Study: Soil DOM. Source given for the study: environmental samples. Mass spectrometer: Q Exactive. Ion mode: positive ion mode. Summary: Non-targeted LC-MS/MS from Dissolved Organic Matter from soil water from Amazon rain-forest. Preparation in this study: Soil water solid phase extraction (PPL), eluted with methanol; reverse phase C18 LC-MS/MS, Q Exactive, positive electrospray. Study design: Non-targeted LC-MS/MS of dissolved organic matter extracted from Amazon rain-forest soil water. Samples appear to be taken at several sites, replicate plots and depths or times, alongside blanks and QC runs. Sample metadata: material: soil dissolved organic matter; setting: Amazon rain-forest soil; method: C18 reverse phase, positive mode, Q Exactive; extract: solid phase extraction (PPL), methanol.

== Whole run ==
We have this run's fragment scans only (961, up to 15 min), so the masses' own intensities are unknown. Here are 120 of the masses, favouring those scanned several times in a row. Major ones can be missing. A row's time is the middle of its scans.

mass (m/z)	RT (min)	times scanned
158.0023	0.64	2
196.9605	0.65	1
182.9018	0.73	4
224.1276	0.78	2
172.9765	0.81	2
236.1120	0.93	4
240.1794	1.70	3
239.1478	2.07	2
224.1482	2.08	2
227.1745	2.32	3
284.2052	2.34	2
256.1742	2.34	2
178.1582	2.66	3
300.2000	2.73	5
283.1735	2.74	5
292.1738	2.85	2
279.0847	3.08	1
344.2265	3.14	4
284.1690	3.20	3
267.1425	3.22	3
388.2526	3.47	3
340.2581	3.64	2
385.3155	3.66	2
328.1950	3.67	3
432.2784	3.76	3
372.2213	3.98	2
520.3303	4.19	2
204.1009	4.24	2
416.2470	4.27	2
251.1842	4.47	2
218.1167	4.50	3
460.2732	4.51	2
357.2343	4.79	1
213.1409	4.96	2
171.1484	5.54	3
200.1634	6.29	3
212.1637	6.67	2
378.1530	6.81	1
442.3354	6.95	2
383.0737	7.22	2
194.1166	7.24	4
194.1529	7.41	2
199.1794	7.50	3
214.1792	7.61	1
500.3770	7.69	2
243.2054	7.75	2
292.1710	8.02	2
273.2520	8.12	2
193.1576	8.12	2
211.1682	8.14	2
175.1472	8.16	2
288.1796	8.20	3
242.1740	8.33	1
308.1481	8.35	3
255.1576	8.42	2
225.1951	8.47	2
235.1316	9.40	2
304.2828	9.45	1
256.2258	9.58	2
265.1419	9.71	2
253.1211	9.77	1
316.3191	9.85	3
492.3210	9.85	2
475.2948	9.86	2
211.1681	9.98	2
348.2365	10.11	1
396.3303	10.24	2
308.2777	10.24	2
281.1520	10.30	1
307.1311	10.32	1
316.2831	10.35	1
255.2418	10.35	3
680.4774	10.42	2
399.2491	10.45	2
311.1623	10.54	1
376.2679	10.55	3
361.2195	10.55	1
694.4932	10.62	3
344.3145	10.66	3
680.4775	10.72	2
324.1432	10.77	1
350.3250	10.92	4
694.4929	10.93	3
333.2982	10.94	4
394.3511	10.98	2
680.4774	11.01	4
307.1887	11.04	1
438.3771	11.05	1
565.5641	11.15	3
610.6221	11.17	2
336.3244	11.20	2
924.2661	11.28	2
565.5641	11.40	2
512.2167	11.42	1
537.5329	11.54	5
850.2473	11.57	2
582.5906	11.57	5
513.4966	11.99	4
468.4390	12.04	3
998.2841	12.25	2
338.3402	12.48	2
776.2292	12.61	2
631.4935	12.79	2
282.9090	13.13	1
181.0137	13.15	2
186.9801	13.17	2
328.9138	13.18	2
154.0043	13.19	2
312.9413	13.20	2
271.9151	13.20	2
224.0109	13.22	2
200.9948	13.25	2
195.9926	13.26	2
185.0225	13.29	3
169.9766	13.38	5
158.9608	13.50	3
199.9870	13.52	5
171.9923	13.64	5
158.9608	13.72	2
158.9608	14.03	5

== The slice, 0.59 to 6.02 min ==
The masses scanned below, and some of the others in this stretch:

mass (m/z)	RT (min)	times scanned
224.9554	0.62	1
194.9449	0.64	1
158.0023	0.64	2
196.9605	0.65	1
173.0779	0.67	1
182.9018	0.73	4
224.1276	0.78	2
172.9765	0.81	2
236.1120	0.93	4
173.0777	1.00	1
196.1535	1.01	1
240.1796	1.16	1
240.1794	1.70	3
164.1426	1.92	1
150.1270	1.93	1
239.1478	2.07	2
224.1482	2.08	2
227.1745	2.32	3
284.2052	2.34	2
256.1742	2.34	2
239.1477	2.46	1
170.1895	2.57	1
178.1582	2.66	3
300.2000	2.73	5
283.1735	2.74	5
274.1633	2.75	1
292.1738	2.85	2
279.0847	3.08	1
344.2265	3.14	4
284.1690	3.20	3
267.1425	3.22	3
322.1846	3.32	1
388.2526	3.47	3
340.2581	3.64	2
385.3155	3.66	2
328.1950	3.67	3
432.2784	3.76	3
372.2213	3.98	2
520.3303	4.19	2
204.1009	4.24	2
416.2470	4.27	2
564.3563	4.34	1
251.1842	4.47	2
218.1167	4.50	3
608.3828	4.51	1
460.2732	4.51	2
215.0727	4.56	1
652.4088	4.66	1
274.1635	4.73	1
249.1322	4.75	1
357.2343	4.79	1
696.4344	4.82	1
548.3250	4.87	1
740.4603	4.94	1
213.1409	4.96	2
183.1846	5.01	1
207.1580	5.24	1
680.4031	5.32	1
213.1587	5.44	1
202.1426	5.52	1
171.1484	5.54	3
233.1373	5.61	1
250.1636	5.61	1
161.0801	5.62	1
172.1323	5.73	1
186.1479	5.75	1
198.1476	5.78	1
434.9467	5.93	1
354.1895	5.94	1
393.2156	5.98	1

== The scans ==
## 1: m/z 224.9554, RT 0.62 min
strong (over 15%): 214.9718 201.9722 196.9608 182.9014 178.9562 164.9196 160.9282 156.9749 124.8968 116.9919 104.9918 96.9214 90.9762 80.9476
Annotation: Reads as inorganic or metal-containing ion.

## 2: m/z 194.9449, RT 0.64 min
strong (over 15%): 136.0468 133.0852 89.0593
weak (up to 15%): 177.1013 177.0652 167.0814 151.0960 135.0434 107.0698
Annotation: Unknown.

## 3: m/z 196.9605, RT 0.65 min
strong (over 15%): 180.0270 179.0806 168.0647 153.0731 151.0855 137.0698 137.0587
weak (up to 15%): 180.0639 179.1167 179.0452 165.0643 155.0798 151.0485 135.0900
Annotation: Reads as inorganic or metal-containing ion. A better scan would help confirm this.

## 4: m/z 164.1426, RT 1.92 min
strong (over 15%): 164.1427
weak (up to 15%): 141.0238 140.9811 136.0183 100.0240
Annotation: Ion formula probably C11H18N+.

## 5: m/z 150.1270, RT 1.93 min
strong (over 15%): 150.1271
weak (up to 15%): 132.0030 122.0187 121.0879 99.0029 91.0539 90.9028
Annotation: The ion is C10H16N+.

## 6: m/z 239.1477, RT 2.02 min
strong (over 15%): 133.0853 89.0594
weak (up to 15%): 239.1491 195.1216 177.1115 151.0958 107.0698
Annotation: Likely pentaethylene glycol, OCCOCCOCCOCCOCCO (C10H22O6, [M+H]+). Likely class: Organooxygen compounds.
Ranked candidates for C10H22O6 [M+H]+:
pentaethylene glycol, OCCOCCOCCOCCOCCO, p=0.90
other, p=0.10
Annotated peaks:
239.1491 C10H23O6+ precursor
177.1115 C8H17O4+ (C2H6O2 lost)
151.0958 C6H15O4+ (C4H8O2 lost)
133.0853 C6H13O3+
89.0594 C4H9O2+

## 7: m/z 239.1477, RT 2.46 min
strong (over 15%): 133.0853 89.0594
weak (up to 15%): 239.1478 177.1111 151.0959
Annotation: Likely pentaethylene glycol, OCCOCCOCCOCCOCCO (C10H22O6, [M+H]+). Likely class: Organooxygen compounds.
Ranked candidates for C10H22O6 [M+H]+:
pentaethylene glycol, OCCOCCOCCOCCOCCO, p=0.90
other, p=0.10
Annotated peaks:
239.1478 C10H23O6+ precursor
177.1111 C8H17O4+ (C2H6O2 lost)
151.0959 C6H15O4+ (C4H8O2 lost)
133.0853 C6H13O3+
89.0594 C4H9O2+

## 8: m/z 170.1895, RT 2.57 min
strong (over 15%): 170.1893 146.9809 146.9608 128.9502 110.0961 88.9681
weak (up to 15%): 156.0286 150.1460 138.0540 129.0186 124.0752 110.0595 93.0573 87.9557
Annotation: Ion formula probably C11H24N+. This spectrum alone may not be enough to confirm it. Much of the strong signal is not assigned to this ion.

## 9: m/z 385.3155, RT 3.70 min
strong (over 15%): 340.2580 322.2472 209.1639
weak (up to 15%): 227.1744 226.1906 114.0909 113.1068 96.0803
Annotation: Mass differences fit C2H7N to 340.2580. Tentative formulas, best first: C20H41N4O3+ 0.82. If right, neutral C20H40N4O3, [M+H]+. If C20H41N4O3+: assigned ions: 340.2580 C18H34N3O3+, 322.2472 C18H32N3O2+, 227.1744 C12H23N2O2+, 209.1639 C12H21N2O+, 114.0909 C6H12NO+, 96.0803 C6H10N+.

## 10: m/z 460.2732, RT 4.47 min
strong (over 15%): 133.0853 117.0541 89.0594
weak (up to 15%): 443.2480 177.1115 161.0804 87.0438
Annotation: Likely COC(=O)COCCOCCOCCOCCOCCOCCOCCOCCO (C19H38O11, [M+NH4]+). Likely class: Carboxylic acids and derivatives.
Ranked candidates for C19H38O11 [M+NH4]+:
COC(=O)COCCOCCOCCOCCOCCOCCOCCOCCO, p=0.74
O=C(O)CCOCCOCCOCCOCCOCCOCCOCCOCCO, p=0.05
other, p=0.21
Annotated peaks:
443.2480 C19H39O11+ (NH3 lost)
177.1115 C8H17O4+
161.0804 C7H13O4+
133.0853 C6H13O3+
117.0541 C5H9O3+
89.0594 C4H9O2+

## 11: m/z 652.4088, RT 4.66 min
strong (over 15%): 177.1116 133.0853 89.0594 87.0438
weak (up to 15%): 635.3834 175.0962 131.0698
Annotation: C28H58O15, [M+NH4]+: HO-PEG14-OH or an isomer (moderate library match). OCCOCCOCCOCCOCCOCCOCCOCCOCCOCCOCCOCCOCCOCCO.
Annotated peaks:
177.1116 C8H17O4+
175.0962 C8H15O4+
133.0853 C6H13O3+
131.0698 C6H11O3+
89.0594 C4H9O2+
87.0438 C4H7O2+

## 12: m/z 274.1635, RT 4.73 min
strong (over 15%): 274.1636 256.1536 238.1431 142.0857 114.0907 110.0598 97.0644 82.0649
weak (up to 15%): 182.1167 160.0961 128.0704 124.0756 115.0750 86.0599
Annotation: The ion is C13H24NO5+.
Annotated peaks:
274.1636 C13H24NO5+ precursor
256.1536 C13H22NO4+ (H2O lost)
238.1431 C13H20NO3+ (2 H2O lost)
182.1167 C10H16NO2+ (C3H8O3 lost)
160.0961 C7H14NO3+
142.0857 C7H12NO2+
115.0750 C6H11O2+
114.0907 C6H12NO+
110.0598 C6H8NO+
97.0644 C6H9O+
86.0599 C4H8NO+
82.0649 C5H8N+

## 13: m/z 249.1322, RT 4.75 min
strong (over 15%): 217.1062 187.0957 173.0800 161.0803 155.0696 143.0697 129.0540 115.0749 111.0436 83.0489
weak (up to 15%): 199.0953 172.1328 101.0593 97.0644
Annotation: C11H21O6+; most likely C11H20O6 as [M+H]+. No structure assigned.
Ranked candidates for C11H20O6 [M+H]+:
6-O-[2-(2-hydroxyethoxy)ethyl] 1-O-methyl hexanedioate, COC(=O)CCCCC(=O)OCCOCCO (in silico), p=0.13
O=C(O)CCCCCC(=O)OCCOCCO (in silico), p=0.04
other, p=0.83
Annotated peaks:
217.1062 C10H17O5+ (CH4O lost)
199.0953 C10H15O4+
187.0957 C9H15O4+ (C2H6O2 lost)
173.0800 C8H13O4+ (C3H8O2 lost)
161.0803 C7H13O4+ (C4H8O2 lost)
155.0696 C8H11O3+
143.0697 C7H11O3+
129.0540 C6H9O3+
115.0749 C6H11O2+
111.0436 C6H7O2+
101.0593 C5H9O2+
97.0644 C6H9O+
83.0489 C5H7O+

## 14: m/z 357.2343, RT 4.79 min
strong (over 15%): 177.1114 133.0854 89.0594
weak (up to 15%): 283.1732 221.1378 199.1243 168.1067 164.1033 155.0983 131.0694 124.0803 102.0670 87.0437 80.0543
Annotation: Small ions: 133.0854 C6H13O3+, 89.0594 C4H9O2+, 87.0437 C4H7O2+.

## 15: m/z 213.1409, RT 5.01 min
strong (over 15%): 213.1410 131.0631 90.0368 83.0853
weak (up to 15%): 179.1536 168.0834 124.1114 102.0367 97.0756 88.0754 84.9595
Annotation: C11H21N2S+; most likely C11H20N2S as [M+H]+. No structure assigned.
Annotated peaks:
213.1410 C11H21N2S+ precursor
168.0834 C9H14NS+ (C2H7N lost)
131.0631 C5H11N2S+ (C6H10 lost)
102.0367 C4H8NS+
97.0756 C5H9N2+
90.0368 C3H8NS+
83.0853 C6H11+

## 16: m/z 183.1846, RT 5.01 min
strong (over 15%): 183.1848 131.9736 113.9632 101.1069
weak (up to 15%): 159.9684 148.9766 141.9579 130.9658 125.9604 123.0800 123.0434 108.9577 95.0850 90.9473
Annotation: Ion formula probably C11H23N2+. A better scan would help confirm this.

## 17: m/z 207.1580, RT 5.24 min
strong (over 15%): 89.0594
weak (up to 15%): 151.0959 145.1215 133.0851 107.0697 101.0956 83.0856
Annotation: Triethylene glycol monobutyl ether, CCCCOCCOCCOCCO; C10H22O4, [M+H]+. No standard was run. Likely class: Organooxygen compounds.
Ranked candidates for C10H22O4 [M+H]+:
Triethylene glycol monobutyl ether, CCCCOCCOCCOCCO, p=0.98
other, p=0.02
Annotated peaks:
151.0959 C6H15O4+ (C4H8 lost)
133.0851 C6H13O3+ (C4H10O lost)
101.0956 C6H13O+
89.0594 C4H9O2+
83.0856 C6H11+

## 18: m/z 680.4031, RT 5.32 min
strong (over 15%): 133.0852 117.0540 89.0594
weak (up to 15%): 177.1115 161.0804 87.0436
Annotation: Tentatively COC(=O)COCCOCCOCCOCCOCCOCCOCCOCCOCCOCCOCCOCCOCCO (C29H58O16, [M+NH4]+).
Ranked candidates for C29H58O16 [M+NH4]+:
COC(=O)COCCOCCOCCOCCOCCOCCOCCOCCOCCOCCOCCOCCOCCO, p=0.69
O=C(O)CCOCCOCCOCCOCCOCCOCCOCCOCCOCCOCCOCCOCCOCCO, p=0.03
other, p=0.28
Annotated peaks:
177.1115 C8H17O4+
161.0804 C7H13O4+
133.0852 C6H13O3+
117.0540 C5H9O3+
89.0594 C4H9O2+
87.0436 C4H7O2+

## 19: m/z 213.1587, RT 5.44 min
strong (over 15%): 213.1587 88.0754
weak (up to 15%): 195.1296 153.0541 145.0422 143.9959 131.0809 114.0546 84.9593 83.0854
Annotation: C11H21N2O2+; most likely C11H20N2O2 as [M+H]+. No structure assigned. Likely class: Oxazinanes.
Ranked candidates for C11H20N2O2 [M+H]+:
N-cyclohexylmorpholine-4-carboxamide, O=C(NC1CCCCC1)N1CCOCC1, p=0.43
other, p=0.57
Annotated peaks:
213.1587 C11H21N2O2+ precursor
131.0809 C5H11N2O2+ (C6H10 lost)
114.0546 C5H8NO2+ (C6H13N lost)
88.0754 C4H10NO+
83.0854 C6H11+

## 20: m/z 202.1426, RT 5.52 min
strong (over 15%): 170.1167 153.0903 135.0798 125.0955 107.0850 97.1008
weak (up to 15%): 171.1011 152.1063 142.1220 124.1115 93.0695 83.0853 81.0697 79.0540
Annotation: C10H20NO3+; most likely C10H19NO3 as [M+H]+. No structure assigned. Likely class: Fatty Acyls.
Ranked candidates for C10H19NO3 [M+H]+:
methyl 9-amino-9-oxononanoate, COC(=O)CCCCCCCC(N)=O, p=0.42
10-amino-10-oxodecanoic acid, NC(=O)CCCCCCCCC(=O)O, p=0.03
8-amino-3,6-dimethyl-8-oxooctanoic acid, CC(CCC(C)CC(=O)O)CC(N)=O, p=0.03
other, p=0.52
Annotated peaks:
171.1011 C9H15O3+ (CH5N lost)
170.1167 C9H16NO2+ (CH4O lost)
153.0903 C9H13O2+
152.1063 C9H14NO+
142.1220 C8H16NO+ (C2H4O2 lost)
135.0798 C9H11O+
125.0955 C8H13O+ (C2H7NO2 lost)
124.1115 C8H14N+ (C2H6O3 lost)
107.0850 C8H11+
97.1008 C7H13+
93.0695 C7H9+
83.0853 C6H11+
79.0540 C6H7+

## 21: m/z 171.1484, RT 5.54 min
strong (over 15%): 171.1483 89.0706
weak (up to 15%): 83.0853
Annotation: C9H19N2O+; most likely C9H18N2O as [M+H]+. No structure assigned.
Ranked candidates for C9H18N2O [M+H]+:
2-amino-N-cyclohexylpropanamide, CC(N)C(=O)NC1CCCCC1, p=0.08
2-(methylamino)-N-(1-methylcyclopentyl)acetamide, CNCC(=O)NC1(C)CCCC1, p=0.04
1-Cyclohexyl-3-ethylurea, CCNC(=O)NC1CCCCC1, p=0.04
other, p=0.84
Annotated peaks:
171.1483 C9H19N2O+ precursor
89.0706 C3H9N2O+ (C6H10 lost)
83.0853 C6H11+ (C3H8N2O lost)

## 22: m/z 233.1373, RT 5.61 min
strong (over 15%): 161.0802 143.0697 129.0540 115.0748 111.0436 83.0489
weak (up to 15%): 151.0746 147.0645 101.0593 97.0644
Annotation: C11H21O5+; most likely C11H20O5 as [M+H]+. No structure assigned.
Ranked candidates for C11H20O5 [M+H]+:
6-O-(4-hydroxybutyl) 1-O-methyl hexanedioate, COC(=O)CCCCC(=O)OCCCCO, p=0.26
7-(4-hydroxybutoxy)-7-oxoheptanoic acid, O=C(O)CCCCCC(=O)OCCCCO, p=0.16
neopentyl glycol adipate, CC(C)(CO)COC(=O)CCCCC(=O)O, p=0.03
other, p=0.55
Annotated peaks:
161.0802 C7H13O4+ (C4H8O lost)
143.0697 C7H11O3+ (C4H10O2 lost)
129.0540 C6H9O3+
115.0748 C6H11O2+
111.0436 C6H7O2+
101.0593 C5H9O2+
97.0644 C6H9O+
83.0489 C5H7O+

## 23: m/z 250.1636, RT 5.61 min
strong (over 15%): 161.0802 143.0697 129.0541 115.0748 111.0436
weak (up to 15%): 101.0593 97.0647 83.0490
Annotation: Appears at about the same time as scan 22, and the two masses fit one molecule, C11H20O5, as [M+H]+ there and [M+NH4]+ here. So this ion is probably C11H24NO5+.
Ranked candidates for C11H20O5 [M+NH4]+:
7-(4-hydroxybutoxy)-7-oxoheptanoic acid, O=C(O)CCCCCC(=O)OCCCCO, p=0.11
6-O-(4-hydroxybutyl) 1-O-methyl hexanedioate, COC(=O)CCCCC(=O)OCCCCO, p=0.08
other, p=0.81
Annotated peaks:
161.0802 C7H13O4+ (C4H11NO lost)
129.0541 C6H9O3+
115.0748 C6H11O2+
111.0436 C6H7O2+

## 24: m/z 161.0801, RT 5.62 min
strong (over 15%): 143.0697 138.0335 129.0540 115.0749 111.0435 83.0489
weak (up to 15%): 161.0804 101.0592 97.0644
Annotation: The ion is C7H13O4+. Possibly formed in the source.
Annotated peaks:
161.0804 C7H13O4+ precursor
143.0697 C7H11O3+ (H2O lost)
129.0540 C6H9O3+ (CH4O lost)
115.0749 C6H11O2+ (CH2O2 lost)
111.0435 C6H7O2+
101.0592 C5H9O2+ (C2H4O2 lost)
97.0644 C6H9O+ (CH2O2 + H2O lost)
83.0489 C5H7O+ (C2H6O3 lost)

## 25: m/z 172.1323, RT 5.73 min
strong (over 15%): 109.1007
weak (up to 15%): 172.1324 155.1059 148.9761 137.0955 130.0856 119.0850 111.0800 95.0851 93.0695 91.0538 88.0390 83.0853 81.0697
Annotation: C9H18NO2+; most likely C9H14O2 as [M+NH4]+. No structure assigned.
Annotated peaks:
172.1324 C9H18NO2+ precursor
155.1059 C9H15O2+ (NH3 lost)
137.0955 C9H13O+ (H2O + NH3 lost)
119.0850 C9H11+ (2 H2O + NH3 lost)
111.0800 C7H11O+ (C2H7NO lost)
109.1007 C8H13+ (CH5NO2 lost)
95.0851 C7H11+ (C2H7NO2 lost)
83.0853 C6H11+ (C3H7NO2 lost)
81.0697 C6H9+ (C3H9NO2 lost)

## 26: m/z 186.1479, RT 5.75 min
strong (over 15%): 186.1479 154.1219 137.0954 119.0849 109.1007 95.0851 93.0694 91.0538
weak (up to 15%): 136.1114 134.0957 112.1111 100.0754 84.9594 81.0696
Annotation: The ion is C10H20NO2+.
Annotated peaks:
186.1479 C10H20NO2+ precursor
154.1219 C9H16NO+ (CH4O lost)
137.0954 C9H13O+
136.1114 C9H14N+
134.0957 C9H12N+
119.0849 C9H11+
112.1111 C7H14N+ (C3H6O2 lost)
109.1007 C8H13+ (C2H7NO2 lost)
100.0754 C5H10NO+ (C5H10O lost)
95.0851 C7H11+ (C3H9NO2 lost)
93.0694 C7H9+
91.0538 C7H7+
81.0696 C6H9+

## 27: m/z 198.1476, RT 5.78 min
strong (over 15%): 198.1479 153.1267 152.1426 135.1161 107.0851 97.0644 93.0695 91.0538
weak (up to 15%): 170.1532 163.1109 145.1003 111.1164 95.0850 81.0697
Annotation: The ion is C11H20NO2+.
Annotated peaks:
198.1479 C11H20NO2+ precursor
170.1532 C10H20NO+ (CO lost)
163.1109 C11H15O+ (H2O + NH3 lost)
153.1267 C10H17O+ (CH3NO lost)
152.1426 C10H18N+ (CH2O2 lost)
145.1003 C11H13+ (2 H2O + NH3 lost)
135.1161 C10H15+ (CH5NO2 lost)
111.1164 C8H15+ (C3H5NO2 lost)
107.0851 C8H11+ (C3H9NO2 lost)
97.0644 C6H9O+
95.0850 C7H11+
93.0695 C7H9+
91.0538 C7H7+
81.0697 C6H9+

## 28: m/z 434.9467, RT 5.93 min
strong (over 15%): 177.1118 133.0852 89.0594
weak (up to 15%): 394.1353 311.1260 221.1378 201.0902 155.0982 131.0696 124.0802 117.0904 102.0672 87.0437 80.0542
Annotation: Small ions: 133.0852 C6H13O3+, 89.0594 C4H9O2+, 87.0437 C4H7O2+.

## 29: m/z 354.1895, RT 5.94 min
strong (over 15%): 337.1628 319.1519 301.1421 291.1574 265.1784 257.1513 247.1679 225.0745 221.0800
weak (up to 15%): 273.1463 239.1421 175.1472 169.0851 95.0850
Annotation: C18H28NO6+; most likely C18H24O6 as [M+NH4]+. No structure assigned.
Ranked candidates for C18H24O6 [M+NH4]+:
CCCCC1(C)CC2(C)C3=C(O1)C(=O)C(C)OC3=C(O)C(=O)C2O, p=0.15
CC1C2OC(=O)C3C(=O)C(C)(O)OC2C2CCCCC2C1(C)C3=O, p=0.13
CCCC1C2=C(CCC3=C(CC1CC)C(=O)OC3O)C(O)OC2=O, p=0.08
CCC12OC3(CC)C4C(=O)OC1C1(CC)OC4(CC)C3C(=O)OC21, p=0.06
other, p=0.58
Annotated peaks:
337.1628 C18H25O6+ (NH3 lost)
319.1519 C18H23O5+ (H2O + NH3 lost)
301.1421 C18H21O4+ (2 H2O + NH3 lost)
291.1574 C17H23O4+ (CH5NO2 lost)
265.1784 C16H25O3+ (C2H3NO3 lost)
247.1679 C16H23O2+
239.1421 C17H19O+
225.0745 C11H13O5+
221.0800 C12H13O4+
175.1472 C13H19+
169.0851 C9H13O3+
95.0850 C7H11+

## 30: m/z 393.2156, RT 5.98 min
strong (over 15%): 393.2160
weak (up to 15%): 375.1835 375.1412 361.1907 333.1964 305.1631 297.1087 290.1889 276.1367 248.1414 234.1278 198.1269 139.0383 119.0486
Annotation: C24H29N2O3+; most likely C24H28N2O3 as [M+H]+. No structure assigned.
Annotated peaks:
393.2160 C24H29N2O3+ precursor
361.1907 C23H25N2O2+ (CH4O lost)
305.1631 C20H21N2O+ (C4H8O2 lost)
290.1889 C21H24N+
276.1367 C19H18NO+
248.1414 C18H18N+
198.1269 C14H16N+
139.0383 C7H7O3+
119.0486 C8H7O+

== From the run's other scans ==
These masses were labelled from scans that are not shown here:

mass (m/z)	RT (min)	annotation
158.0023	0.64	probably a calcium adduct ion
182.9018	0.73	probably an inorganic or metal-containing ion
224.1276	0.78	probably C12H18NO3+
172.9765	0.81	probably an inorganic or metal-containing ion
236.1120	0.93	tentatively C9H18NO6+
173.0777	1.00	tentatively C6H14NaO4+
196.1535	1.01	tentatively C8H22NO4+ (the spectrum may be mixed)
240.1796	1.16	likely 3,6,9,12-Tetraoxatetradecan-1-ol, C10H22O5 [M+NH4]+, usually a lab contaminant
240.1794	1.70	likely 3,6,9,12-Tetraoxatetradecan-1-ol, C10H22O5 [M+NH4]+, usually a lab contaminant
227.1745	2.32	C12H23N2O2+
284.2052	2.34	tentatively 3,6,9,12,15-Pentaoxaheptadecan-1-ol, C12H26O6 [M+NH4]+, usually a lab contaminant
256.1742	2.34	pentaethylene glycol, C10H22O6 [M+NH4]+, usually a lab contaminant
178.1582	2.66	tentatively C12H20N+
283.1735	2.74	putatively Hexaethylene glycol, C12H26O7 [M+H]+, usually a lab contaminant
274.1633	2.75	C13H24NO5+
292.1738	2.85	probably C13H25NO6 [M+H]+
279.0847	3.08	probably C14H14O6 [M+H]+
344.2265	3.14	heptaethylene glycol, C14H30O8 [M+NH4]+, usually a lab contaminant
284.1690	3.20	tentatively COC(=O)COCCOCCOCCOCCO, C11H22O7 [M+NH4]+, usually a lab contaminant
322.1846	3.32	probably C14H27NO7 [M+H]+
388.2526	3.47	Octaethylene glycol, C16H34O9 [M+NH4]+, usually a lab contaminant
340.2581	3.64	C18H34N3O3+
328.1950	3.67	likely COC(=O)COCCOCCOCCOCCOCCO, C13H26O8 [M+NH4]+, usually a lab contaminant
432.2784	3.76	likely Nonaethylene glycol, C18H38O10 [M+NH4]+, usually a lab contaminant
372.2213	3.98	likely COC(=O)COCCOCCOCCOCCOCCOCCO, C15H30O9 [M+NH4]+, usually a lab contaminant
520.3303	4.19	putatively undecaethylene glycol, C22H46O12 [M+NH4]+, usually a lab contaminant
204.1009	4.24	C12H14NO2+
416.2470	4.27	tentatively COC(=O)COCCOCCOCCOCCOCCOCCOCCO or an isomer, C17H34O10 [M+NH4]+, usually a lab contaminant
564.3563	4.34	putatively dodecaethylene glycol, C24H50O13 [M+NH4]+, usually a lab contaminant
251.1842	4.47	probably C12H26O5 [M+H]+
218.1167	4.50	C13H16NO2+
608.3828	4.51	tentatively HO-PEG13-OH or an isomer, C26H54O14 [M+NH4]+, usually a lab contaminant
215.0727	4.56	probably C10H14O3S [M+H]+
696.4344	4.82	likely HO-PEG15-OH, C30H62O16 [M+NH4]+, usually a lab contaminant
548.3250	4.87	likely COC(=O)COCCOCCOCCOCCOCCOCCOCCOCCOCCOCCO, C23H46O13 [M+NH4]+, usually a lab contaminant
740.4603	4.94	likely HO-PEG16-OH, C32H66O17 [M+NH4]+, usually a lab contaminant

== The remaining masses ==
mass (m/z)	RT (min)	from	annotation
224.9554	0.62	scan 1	probably an inorganic or metal-containing ion
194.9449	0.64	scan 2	no label
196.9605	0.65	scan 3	probably an inorganic or metal-containing ion
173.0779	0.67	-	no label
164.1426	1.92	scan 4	tentatively C11H18N+
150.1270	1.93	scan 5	probably C10H16N+
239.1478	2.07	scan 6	likely pentaethylene glycol, C10H22O6 [M+H]+, usually a lab contaminant
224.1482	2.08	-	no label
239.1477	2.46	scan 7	likely pentaethylene glycol, C10H22O6 [M+H]+, usually a lab contaminant
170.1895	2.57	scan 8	tentatively C11H24N+ (the spectrum may be mixed)
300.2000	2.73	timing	probably [M+NH4]+ of the molecule that gives 283.1735 (putatively Hexaethylene glycol), usually a lab contaminant
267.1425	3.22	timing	probably [M+H]+ of the molecule that gives 284.1690 (tentatively COC(=O)COCCOCCOCCOCCO), usually a lab contaminant
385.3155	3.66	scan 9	no label
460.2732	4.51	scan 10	likely COC(=O)COCCOCCOCCOCCOCCOCCOCCOCCO, C19H38O11 [M+NH4]+, usually a lab contaminant
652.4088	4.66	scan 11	tentatively HO-PEG14-OH or an isomer, C28H58O15 [M+NH4]+, usually a lab contaminant
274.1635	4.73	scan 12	C13H24NO5+
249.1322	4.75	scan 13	probably C11H20O6 [M+H]+
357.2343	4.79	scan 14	no label
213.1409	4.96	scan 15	probably C11H20N2S [M+H]+
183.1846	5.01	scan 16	tentatively C11H23N2+
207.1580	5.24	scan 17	Triethylene glycol monobutyl ether, C10H22O4 [M+H]+, usually a lab contaminant
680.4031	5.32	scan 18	tentatively COC(=O)COCCOCCOCCOCCOCCOCCOCCOCCOCCOCCOCCOCCOCCO, C29H58O16 [M+NH4]+, usually a lab contaminant
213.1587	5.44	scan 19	probably C11H20N2O2 [M+H]+
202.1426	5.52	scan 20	probably C10H19NO3 [M+H]+
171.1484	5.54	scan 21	probably C9H18N2O [M+H]+
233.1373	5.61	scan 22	probably C11H20O5 [M+H]+
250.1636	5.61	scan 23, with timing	probably [M+NH4]+ of the molecule that gives 233.1373 (C11H20O5)
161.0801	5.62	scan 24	C7H13O4+
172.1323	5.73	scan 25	probably C9H14O2 [M+NH4]+
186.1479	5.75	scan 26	C10H20NO2+
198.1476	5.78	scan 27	C11H20NO2+
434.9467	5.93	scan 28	no label
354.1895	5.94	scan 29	probably C18H24O6 [M+NH4]+
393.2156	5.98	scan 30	probably C24H28N2O3 [M+H]+

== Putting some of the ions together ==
- At 2.74 min, 2 masses probably come from one molecule, putatively Hexaethylene glycol (C12H26O7), usually a lab contaminant: 283.1735 [M+H]+ and 300.2000 [M+NH4]+.
- At 3.20 min, 2 masses probably come from one molecule, tentatively COC(=O)COCCOCCOCCOCCO (C11H22O7), usually a lab contaminant: 284.1690 [M+NH4]+ and 267.1425 [M+H]+.
- At 5.61 min, 2 masses probably come from one molecule, C11H20O5: 233.1373 [M+H]+ and 250.1636 [M+NH4]+.